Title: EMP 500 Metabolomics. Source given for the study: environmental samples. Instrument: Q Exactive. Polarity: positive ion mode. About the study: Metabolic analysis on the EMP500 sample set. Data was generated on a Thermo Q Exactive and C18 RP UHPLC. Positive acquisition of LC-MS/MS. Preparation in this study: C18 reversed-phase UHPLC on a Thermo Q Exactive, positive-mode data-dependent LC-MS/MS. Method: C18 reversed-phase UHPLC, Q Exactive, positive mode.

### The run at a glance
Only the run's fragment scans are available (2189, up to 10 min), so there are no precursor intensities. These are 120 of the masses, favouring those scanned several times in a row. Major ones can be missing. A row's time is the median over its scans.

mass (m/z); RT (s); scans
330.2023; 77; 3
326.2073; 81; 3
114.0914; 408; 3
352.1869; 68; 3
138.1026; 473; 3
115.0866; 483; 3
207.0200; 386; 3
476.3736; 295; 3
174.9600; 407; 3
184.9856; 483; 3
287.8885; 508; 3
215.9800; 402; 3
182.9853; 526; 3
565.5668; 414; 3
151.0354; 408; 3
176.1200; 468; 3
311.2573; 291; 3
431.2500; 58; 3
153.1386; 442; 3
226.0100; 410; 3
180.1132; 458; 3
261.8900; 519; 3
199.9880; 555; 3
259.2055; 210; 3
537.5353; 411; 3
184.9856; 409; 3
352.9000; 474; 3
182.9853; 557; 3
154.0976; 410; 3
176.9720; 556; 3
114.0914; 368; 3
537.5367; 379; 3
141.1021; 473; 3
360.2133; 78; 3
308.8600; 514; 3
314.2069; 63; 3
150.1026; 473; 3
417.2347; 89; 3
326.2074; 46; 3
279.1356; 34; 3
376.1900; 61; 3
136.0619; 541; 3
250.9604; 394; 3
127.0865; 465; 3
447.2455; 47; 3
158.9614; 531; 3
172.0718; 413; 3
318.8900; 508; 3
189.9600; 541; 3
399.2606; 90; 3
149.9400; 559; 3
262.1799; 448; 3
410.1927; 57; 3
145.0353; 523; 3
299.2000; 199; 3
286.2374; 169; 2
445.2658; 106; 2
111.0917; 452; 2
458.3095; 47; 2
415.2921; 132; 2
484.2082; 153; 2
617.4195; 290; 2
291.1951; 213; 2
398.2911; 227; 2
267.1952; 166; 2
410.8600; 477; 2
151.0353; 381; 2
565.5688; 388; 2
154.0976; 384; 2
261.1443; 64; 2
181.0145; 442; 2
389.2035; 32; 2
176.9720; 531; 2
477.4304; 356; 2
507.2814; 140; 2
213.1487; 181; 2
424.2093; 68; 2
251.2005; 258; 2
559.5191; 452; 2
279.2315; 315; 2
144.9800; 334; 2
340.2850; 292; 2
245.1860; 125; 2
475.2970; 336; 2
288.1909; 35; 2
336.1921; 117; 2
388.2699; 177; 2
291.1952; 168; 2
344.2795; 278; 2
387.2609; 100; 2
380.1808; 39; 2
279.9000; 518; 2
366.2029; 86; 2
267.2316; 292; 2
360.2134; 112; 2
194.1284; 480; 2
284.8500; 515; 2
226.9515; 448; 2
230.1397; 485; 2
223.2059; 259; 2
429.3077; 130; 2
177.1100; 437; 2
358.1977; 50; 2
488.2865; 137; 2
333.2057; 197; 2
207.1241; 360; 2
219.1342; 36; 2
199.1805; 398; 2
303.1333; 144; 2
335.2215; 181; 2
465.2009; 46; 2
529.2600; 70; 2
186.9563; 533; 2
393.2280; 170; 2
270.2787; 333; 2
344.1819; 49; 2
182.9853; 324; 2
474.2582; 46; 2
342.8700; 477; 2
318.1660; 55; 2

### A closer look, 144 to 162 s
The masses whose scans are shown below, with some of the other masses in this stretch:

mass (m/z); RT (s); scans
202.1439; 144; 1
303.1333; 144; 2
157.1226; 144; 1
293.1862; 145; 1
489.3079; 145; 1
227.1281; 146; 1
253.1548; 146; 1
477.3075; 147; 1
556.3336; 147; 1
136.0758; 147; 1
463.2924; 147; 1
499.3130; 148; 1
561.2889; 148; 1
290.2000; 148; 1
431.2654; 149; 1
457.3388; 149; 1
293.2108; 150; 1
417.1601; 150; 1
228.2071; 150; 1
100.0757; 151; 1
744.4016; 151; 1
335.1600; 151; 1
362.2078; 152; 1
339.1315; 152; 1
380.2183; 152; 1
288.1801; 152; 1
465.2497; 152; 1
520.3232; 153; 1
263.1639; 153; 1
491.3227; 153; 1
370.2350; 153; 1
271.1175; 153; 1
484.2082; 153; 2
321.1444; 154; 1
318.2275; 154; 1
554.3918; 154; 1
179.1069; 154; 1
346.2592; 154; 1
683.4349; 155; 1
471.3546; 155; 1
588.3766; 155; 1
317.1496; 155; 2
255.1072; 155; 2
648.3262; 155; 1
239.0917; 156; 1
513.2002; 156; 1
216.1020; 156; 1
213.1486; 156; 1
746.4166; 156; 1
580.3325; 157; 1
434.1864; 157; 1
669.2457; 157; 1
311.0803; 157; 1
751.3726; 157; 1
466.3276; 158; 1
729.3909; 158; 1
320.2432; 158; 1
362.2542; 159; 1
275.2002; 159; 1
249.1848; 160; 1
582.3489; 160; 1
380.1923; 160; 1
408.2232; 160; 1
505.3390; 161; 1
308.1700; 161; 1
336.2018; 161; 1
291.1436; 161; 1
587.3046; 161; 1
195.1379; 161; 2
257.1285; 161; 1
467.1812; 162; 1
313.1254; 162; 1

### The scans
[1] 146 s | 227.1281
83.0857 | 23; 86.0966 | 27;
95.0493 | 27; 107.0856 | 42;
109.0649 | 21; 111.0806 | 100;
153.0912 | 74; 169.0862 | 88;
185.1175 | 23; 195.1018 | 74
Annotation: Neutral losses: CH4O to 195.1018, C2H2O to 185.1175. By mass alone: 107.0856 C8H11+, 86.0966 C5H12N+, 83.0857 C6H11+. Commonly read as 86.0966 (leucine or isoleucine immonium), though other structures fit. No confident formula. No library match.

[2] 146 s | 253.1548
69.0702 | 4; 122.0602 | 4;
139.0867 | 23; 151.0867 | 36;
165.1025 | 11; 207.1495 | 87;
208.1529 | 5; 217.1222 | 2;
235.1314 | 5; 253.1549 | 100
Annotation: Likely formula C13H20N2O3 ([M+H]+, ion C13H21N2O3+). Class: Carboxylic acids and derivatives.

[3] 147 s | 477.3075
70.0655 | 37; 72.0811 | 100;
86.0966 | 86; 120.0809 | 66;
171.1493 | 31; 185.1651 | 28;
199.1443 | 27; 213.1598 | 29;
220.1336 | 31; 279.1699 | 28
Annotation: Likely formula C25H40N4O5 ([M+H]+, ion C25H41N4O5+). Class: Polypeptides.

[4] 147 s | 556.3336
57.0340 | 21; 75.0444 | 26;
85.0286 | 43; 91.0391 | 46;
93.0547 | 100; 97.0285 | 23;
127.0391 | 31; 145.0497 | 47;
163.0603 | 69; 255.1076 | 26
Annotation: Likely formula C25H46O12 ([M+NH4]+, ion C25H50NO12+).

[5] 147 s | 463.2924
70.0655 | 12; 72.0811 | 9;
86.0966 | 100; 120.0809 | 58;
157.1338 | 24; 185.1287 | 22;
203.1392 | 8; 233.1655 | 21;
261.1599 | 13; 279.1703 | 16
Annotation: Likely formula C24H38N4O5 ([M+H]+, ion C24H39N4O5+). Class: Polypeptides.

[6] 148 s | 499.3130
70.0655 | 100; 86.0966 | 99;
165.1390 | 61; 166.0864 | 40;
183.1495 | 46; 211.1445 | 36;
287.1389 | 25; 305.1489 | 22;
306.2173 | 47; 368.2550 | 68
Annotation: By mass alone: 165.1390 C10H17N2+, 86.0966 C5H12N+, 70.0655 C4H8N+. Commonly read as 86.0966 (leucine or isoleucine immonium), 70.0655 (proline immonium), though other structures fit. No confident formula. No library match.

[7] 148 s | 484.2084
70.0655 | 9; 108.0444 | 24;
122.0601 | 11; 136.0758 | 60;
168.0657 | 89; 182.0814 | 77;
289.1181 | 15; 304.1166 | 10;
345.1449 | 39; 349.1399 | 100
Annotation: Tentative composition C25H30N3O7+.

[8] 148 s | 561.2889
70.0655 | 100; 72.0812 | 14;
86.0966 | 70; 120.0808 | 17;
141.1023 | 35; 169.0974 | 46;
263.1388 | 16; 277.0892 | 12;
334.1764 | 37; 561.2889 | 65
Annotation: Appears at about the same time as scan 4, and the two masses fit one molecule, C25H46O12, as [M+NH4]+ there and [M+Na]+ here. Going by this scan only: By mass alone: 120.0808 C8H10N+, 86.0966 C5H12N+, 72.0812 C4H10N+, 70.0655 C4H8N+. Commonly read as 120.0808 (phenylalanine immonium), 86.0966 (leucine or isoleucine immonium), 70.0655 (proline immonium), though other structures fit. No confident formula. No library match.

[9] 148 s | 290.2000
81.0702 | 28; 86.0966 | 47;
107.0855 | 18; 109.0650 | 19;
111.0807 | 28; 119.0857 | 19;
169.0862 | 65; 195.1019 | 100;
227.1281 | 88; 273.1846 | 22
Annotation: By mass alone: 86.0966 C5H12N+, 81.0702 C6H9+. Commonly read as 86.0966 (leucine or isoleucine immonium), though other structures fit. No confident formula. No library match.

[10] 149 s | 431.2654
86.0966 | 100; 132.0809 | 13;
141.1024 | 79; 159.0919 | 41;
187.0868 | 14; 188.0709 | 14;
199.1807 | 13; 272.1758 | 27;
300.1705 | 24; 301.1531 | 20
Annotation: Tentative composition C23H35N4O4+. Another ion of the same compound would help confirm this.

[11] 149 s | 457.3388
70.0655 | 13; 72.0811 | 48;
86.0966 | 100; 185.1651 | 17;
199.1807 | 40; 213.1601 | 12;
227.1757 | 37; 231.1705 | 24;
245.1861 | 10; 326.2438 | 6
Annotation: Likely formula C23H44N4O5 ([M+H]+, ion C23H45N4O5+).

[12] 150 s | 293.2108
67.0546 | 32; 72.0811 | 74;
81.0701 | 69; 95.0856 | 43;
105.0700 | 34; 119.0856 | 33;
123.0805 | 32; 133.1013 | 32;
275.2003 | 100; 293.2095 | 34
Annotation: Neutral losses: H2O to 275.2003. By mass alone: 119.0856 C9H11+, 105.0700 C8H9+, 95.0856 C7H11+, 81.0701 C6H9+, 72.0811 C4H10N+. No confident formula. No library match.

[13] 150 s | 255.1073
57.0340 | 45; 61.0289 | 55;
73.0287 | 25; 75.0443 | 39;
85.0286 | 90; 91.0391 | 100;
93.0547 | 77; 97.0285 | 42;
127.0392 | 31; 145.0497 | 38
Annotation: Neutral losses: C6H10O5 to 93.0547, C6H12O6 to 75.0443. By mass alone: 93.0547 C3H9O3+, 91.0391 C3H7O3+, 75.0443 C3H7O2+, 61.0289 C2H5O2+, 57.0340 C3H5O+. No confident formula. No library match.

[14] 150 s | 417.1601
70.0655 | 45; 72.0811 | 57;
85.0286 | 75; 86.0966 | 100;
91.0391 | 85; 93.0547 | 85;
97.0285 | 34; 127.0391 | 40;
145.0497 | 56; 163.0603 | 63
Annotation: Neutral losses: C12H20O10 to 93.0547. By mass alone: 93.0547 C3H9O3+, 91.0391 C3H7O3+, 86.0966 C5H12N+, 85.0286 C4H5O2+, 72.0811 C4H10N+. Commonly read as 86.0966 (leucine or isoleucine immonium), though other structures fit. No confident formula. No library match.

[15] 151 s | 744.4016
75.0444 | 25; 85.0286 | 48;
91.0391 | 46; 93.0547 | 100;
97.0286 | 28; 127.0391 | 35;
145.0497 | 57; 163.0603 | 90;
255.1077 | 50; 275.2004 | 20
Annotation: Likely formula C33H58O17 ([M+NH4]+, ion C33H62NO17+). This scan alone may not settle the call.

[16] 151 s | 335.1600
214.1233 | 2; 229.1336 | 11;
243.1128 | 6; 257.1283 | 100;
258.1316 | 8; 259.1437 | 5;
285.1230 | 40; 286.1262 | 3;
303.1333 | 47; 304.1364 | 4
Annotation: Likely formula C17H22N2O5 ([M+H]+, ion C17H23N2O5+).

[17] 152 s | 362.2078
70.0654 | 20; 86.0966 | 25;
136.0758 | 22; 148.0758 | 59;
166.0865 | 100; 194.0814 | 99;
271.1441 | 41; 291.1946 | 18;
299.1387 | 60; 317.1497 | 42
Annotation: Neutral losses: C2H7N to 317.1497, C3H9NO2 to 271.1441. Tentative composition C19H28N3O4+. Another ion of the same compound would help confirm this.

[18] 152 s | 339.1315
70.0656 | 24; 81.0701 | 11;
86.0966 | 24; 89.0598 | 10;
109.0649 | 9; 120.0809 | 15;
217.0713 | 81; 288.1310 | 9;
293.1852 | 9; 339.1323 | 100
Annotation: Tentative composition C17H20N2NaO4+. Another ion of the same compound would help confirm this.

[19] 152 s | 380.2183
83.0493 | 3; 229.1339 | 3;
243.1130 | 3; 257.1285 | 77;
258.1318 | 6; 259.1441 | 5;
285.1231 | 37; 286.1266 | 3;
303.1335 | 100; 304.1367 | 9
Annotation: Tentative composition C19H30N3O5+.

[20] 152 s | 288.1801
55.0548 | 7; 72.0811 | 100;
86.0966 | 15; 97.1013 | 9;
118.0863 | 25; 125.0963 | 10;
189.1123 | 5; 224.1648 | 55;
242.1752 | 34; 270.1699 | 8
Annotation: Level 3: related to the [M+H]+ ion of 3-hydroxynonanoyl valine, CCCCCCC(O)CC(=O)NC(C(=O)O)C(C)C, with +O -H2 (+13.9793 Da). So [M+H]+ of C14H25NO5. Likely change: CH2 oxidized to a carbonyl. The scaffold is a hypothesis.

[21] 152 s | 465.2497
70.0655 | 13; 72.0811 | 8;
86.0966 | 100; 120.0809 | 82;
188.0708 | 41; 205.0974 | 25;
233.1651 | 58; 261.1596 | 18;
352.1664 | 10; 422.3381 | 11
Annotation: Likely formula C26H32N4O4 ([M+H]+, ion C26H33N4O4+).

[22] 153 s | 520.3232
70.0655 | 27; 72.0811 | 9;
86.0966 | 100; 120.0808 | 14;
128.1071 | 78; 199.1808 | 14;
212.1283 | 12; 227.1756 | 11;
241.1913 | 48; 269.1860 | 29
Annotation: By mass alone: 120.0808 C8H10N+, 86.0966 C5H12N+, 72.0811 C4H10N+, 70.0655 C4H8N+. Commonly read as 86.0966 (leucine or isoleucine immonium), 70.0655 (proline immonium), though other structures fit. No confident formula. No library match.

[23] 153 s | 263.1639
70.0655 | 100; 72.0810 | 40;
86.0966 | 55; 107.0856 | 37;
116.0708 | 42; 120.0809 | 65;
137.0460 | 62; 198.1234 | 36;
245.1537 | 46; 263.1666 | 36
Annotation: Neutral losses: H2O to 245.1537. By mass alone: 107.0856 C8H11+, 86.0966 C5H12N+, 72.0810 C4H10N+, 70.0655 C4H8N+. Commonly read as 86.0966 (leucine or isoleucine immonium), 70.0655 (proline immonium), though other structures fit. No confident formula. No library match.

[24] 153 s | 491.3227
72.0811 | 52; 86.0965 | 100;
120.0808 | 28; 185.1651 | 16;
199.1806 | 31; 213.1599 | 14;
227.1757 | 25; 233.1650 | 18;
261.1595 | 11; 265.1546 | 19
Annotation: Likely formula C26H42N4O5 ([M+H]+, ion C26H43N4O5+). Class: Polypeptides.
Ranked candidates for C26H42N4O5 [M+H]+:
  CC(C)CC(N)C(=O)NC(CC(C)C)C(=O)NC(C(=O)NC(Cc1ccccc1)C(=O)O)C(C)C, p=0.13
  CCC(C)C(NC(=O)C(N)CC(C)C)C(=O)NC(C(=O)NC(Cc1ccccc1)C(=O)O)C(C)C (in silico), p=0.03
  other, p=0.84

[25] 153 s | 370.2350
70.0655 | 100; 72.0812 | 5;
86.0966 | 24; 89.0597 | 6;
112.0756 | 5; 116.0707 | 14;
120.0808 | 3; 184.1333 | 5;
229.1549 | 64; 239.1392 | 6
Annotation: By mass alone: 116.0707 C5H10NO2+, 89.0597 C4H9O2+, 86.0966 C5H12N+, 70.0655 C4H8N+. Commonly read as 86.0966 (leucine or isoleucine immonium), 70.0655 (proline immonium), though other structures fit. No confident formula. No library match.

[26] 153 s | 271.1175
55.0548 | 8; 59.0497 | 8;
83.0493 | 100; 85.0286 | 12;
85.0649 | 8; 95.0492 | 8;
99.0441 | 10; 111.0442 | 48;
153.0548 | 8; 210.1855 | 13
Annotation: Ion formula C13H19O6+; adduct and structure open.

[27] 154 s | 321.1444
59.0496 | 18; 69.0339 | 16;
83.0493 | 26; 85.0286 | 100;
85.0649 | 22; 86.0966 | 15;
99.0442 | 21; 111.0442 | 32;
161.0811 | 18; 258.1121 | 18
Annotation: Likely formula C16H20N2O5 ([M+H]+, ion C16H21N2O5+).

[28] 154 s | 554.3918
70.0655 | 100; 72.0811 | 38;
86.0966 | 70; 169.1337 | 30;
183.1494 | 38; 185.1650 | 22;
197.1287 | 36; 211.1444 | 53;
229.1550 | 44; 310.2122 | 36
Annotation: Likely formula C28H51N5O6 ([M+H]+, ion C28H52N5O6+). This scan alone may not settle the call.

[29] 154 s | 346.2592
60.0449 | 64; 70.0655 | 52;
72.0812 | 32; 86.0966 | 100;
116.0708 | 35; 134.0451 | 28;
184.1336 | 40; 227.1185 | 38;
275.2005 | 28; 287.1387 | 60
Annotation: Tentative composition C18H36NO5+.

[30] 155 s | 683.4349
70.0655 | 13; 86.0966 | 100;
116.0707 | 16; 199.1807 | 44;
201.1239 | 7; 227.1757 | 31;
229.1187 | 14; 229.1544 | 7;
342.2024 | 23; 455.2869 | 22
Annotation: By mass alone: 116.0707 C5H10NO2+, 86.0966 C5H12N+, 70.0655 C4H8N+. Commonly read as 86.0966 (leucine or isoleucine immonium), though other structures fit. No confident formula. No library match.

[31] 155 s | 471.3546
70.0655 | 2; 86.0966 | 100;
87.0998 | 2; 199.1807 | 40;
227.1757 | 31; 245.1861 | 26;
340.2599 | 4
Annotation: Likely formula C24H46N4O5 ([M+H]+, ion C24H47N4O5+).

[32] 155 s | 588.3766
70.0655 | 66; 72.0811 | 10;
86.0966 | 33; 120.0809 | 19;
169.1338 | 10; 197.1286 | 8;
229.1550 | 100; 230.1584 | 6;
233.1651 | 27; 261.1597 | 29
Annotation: Likely formula C31H49N5O6 ([M+H]+, ion C31H50N5O6+).

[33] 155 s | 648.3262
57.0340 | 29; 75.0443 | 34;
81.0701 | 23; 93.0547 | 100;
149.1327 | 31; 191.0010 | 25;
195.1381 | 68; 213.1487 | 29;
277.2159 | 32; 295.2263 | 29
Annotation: By mass alone: 149.1327 C11H17+, 93.0547 C3H9O3+, 81.0701 C6H9+, 75.0443 C3H7O2+, 57.0340 C3H5O+. No confident formula. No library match.

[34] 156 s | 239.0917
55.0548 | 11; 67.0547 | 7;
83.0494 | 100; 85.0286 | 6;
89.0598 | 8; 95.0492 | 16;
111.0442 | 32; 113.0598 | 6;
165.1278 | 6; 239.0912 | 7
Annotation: Ion formula C12H15O5+; adduct and structure open.

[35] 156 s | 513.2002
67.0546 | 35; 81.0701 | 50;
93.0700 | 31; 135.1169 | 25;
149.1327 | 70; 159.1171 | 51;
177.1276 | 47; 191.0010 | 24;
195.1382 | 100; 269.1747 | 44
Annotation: By mass alone: 159.1171 C12H15+, 149.1327 C11H17+, 93.0700 C7H9+, 81.0701 C6H9+, 67.0546 C5H7+. No confident formula. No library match.

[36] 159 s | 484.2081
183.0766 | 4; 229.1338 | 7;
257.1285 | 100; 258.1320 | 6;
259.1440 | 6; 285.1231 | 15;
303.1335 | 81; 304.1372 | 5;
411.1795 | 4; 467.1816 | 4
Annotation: Tentative composition C25H30N3O7+.

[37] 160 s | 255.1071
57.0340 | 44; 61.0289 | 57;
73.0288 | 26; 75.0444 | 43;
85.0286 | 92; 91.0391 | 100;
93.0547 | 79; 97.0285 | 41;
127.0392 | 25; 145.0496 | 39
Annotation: Neutral losses: C6H10O5 to 93.0547, C6H12O6 to 75.0444. By mass alone: 93.0547 C3H9O3+, 91.0391 C3H7O3+, 85.0286 C4H5O2+, 61.0289 C2H5O2+, 57.0340 C3H5O+. No confident formula. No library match.

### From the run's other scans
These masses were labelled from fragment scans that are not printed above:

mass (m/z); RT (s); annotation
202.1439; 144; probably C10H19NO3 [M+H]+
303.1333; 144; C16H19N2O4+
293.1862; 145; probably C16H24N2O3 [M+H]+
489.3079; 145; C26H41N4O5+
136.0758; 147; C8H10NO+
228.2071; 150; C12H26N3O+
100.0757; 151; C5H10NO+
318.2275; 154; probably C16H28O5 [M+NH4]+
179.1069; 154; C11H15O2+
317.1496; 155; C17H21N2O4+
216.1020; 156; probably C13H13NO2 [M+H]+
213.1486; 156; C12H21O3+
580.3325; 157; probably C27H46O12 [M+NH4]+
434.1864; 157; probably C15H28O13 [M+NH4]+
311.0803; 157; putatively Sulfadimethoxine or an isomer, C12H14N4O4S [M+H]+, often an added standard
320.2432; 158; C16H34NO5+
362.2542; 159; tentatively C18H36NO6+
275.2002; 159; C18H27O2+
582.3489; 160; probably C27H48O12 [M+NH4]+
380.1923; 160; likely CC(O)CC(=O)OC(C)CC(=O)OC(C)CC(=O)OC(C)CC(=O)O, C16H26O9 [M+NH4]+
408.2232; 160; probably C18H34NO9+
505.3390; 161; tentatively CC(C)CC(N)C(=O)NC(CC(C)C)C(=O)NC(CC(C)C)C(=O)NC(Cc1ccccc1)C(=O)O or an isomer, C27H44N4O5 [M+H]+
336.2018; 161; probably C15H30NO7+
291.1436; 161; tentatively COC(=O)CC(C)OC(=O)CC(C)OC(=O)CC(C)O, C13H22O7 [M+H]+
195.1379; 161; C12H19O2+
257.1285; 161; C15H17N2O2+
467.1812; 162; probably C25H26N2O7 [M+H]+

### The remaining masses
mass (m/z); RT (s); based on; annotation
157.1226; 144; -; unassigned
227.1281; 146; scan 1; unassigned
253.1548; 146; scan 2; probably C13H20N2O3 [M+H]+
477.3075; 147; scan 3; probably C25H40N4O5 [M+H]+
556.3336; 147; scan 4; probably C25H46O12 [M+NH4]+
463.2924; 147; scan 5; probably C24H38N4O5 [M+H]+
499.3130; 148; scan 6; unassigned
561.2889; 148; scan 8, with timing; probably [M+Na]+ of the molecule that gives 556.3336 (C25H46O12)
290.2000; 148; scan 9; unassigned
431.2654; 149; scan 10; tentatively C23H35N4O4+
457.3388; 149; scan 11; probably C23H44N4O5 [M+H]+
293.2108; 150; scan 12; unassigned
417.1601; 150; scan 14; unassigned
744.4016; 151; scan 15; probably C33H58O17 [M+NH4]+
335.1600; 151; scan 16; probably C17H22N2O5 [M+H]+
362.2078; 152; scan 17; tentatively C19H28N3O4+
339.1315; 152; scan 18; tentatively C17H20N2NaO4+
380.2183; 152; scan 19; tentatively C19H30N3O5+
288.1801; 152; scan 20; probably C14H25NO5 [M+H]+
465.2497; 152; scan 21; probably C26H32N4O4 [M+H]+
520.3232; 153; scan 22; unassigned
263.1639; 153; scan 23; unassigned
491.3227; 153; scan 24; probably C26H42N4O5 [M+H]+
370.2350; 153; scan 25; unassigned
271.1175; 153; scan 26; C13H19O6+
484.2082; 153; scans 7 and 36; tentatively C25H30N3O7+
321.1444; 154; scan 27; probably C16H20N2O5 [M+H]+
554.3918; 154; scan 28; probably C28H51N5O6 [M+H]+
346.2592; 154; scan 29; tentatively C18H36NO5+
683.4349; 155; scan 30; unassigned
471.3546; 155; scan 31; probably C24H46N4O5 [M+H]+
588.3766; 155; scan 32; probably C31H49N5O6 [M+H]+
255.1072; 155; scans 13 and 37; unassigned
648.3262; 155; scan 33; unassigned
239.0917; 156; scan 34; C12H15O5+
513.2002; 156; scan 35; unassigned
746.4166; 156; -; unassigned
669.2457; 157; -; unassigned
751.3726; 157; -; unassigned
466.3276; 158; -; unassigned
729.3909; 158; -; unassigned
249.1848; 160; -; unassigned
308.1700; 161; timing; probably [M+NH4]+ of the molecule that gives 291.1436 (tentatively COC(=O)CC(C)OC(=O)CC(C)OC(=O)CC(C)O)
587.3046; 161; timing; probably [M+Na]+ of the molecule that gives 582.3489 (C27H48O12)
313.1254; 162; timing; probably [M+Na]+ of the molecule that gives 291.1436 (tentatively COC(=O)CC(C)OC(=O)CC(C)OC(=O)CC(C)O)

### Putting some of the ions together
- At 147 s, 2 masses probably come from one molecule, C25H46O12: 556.3336 [M+NH4]+ and 561.2889 [M+Na]+.
- At 160 s, 2 masses probably come from one molecule, C27H48O12: 582.3489 [M+NH4]+ and 587.3046 [M+Na]+.
- At 161 s, 3 masses probably come from one molecule, tentatively COC(=O)CC(C)OC(=O)CC(C)OC(=O)CC(C)O (C13H22O7): 291.1436 [M+H]+, 313.1254 [M+Na]+ and 308.1700 [M+NH4]+.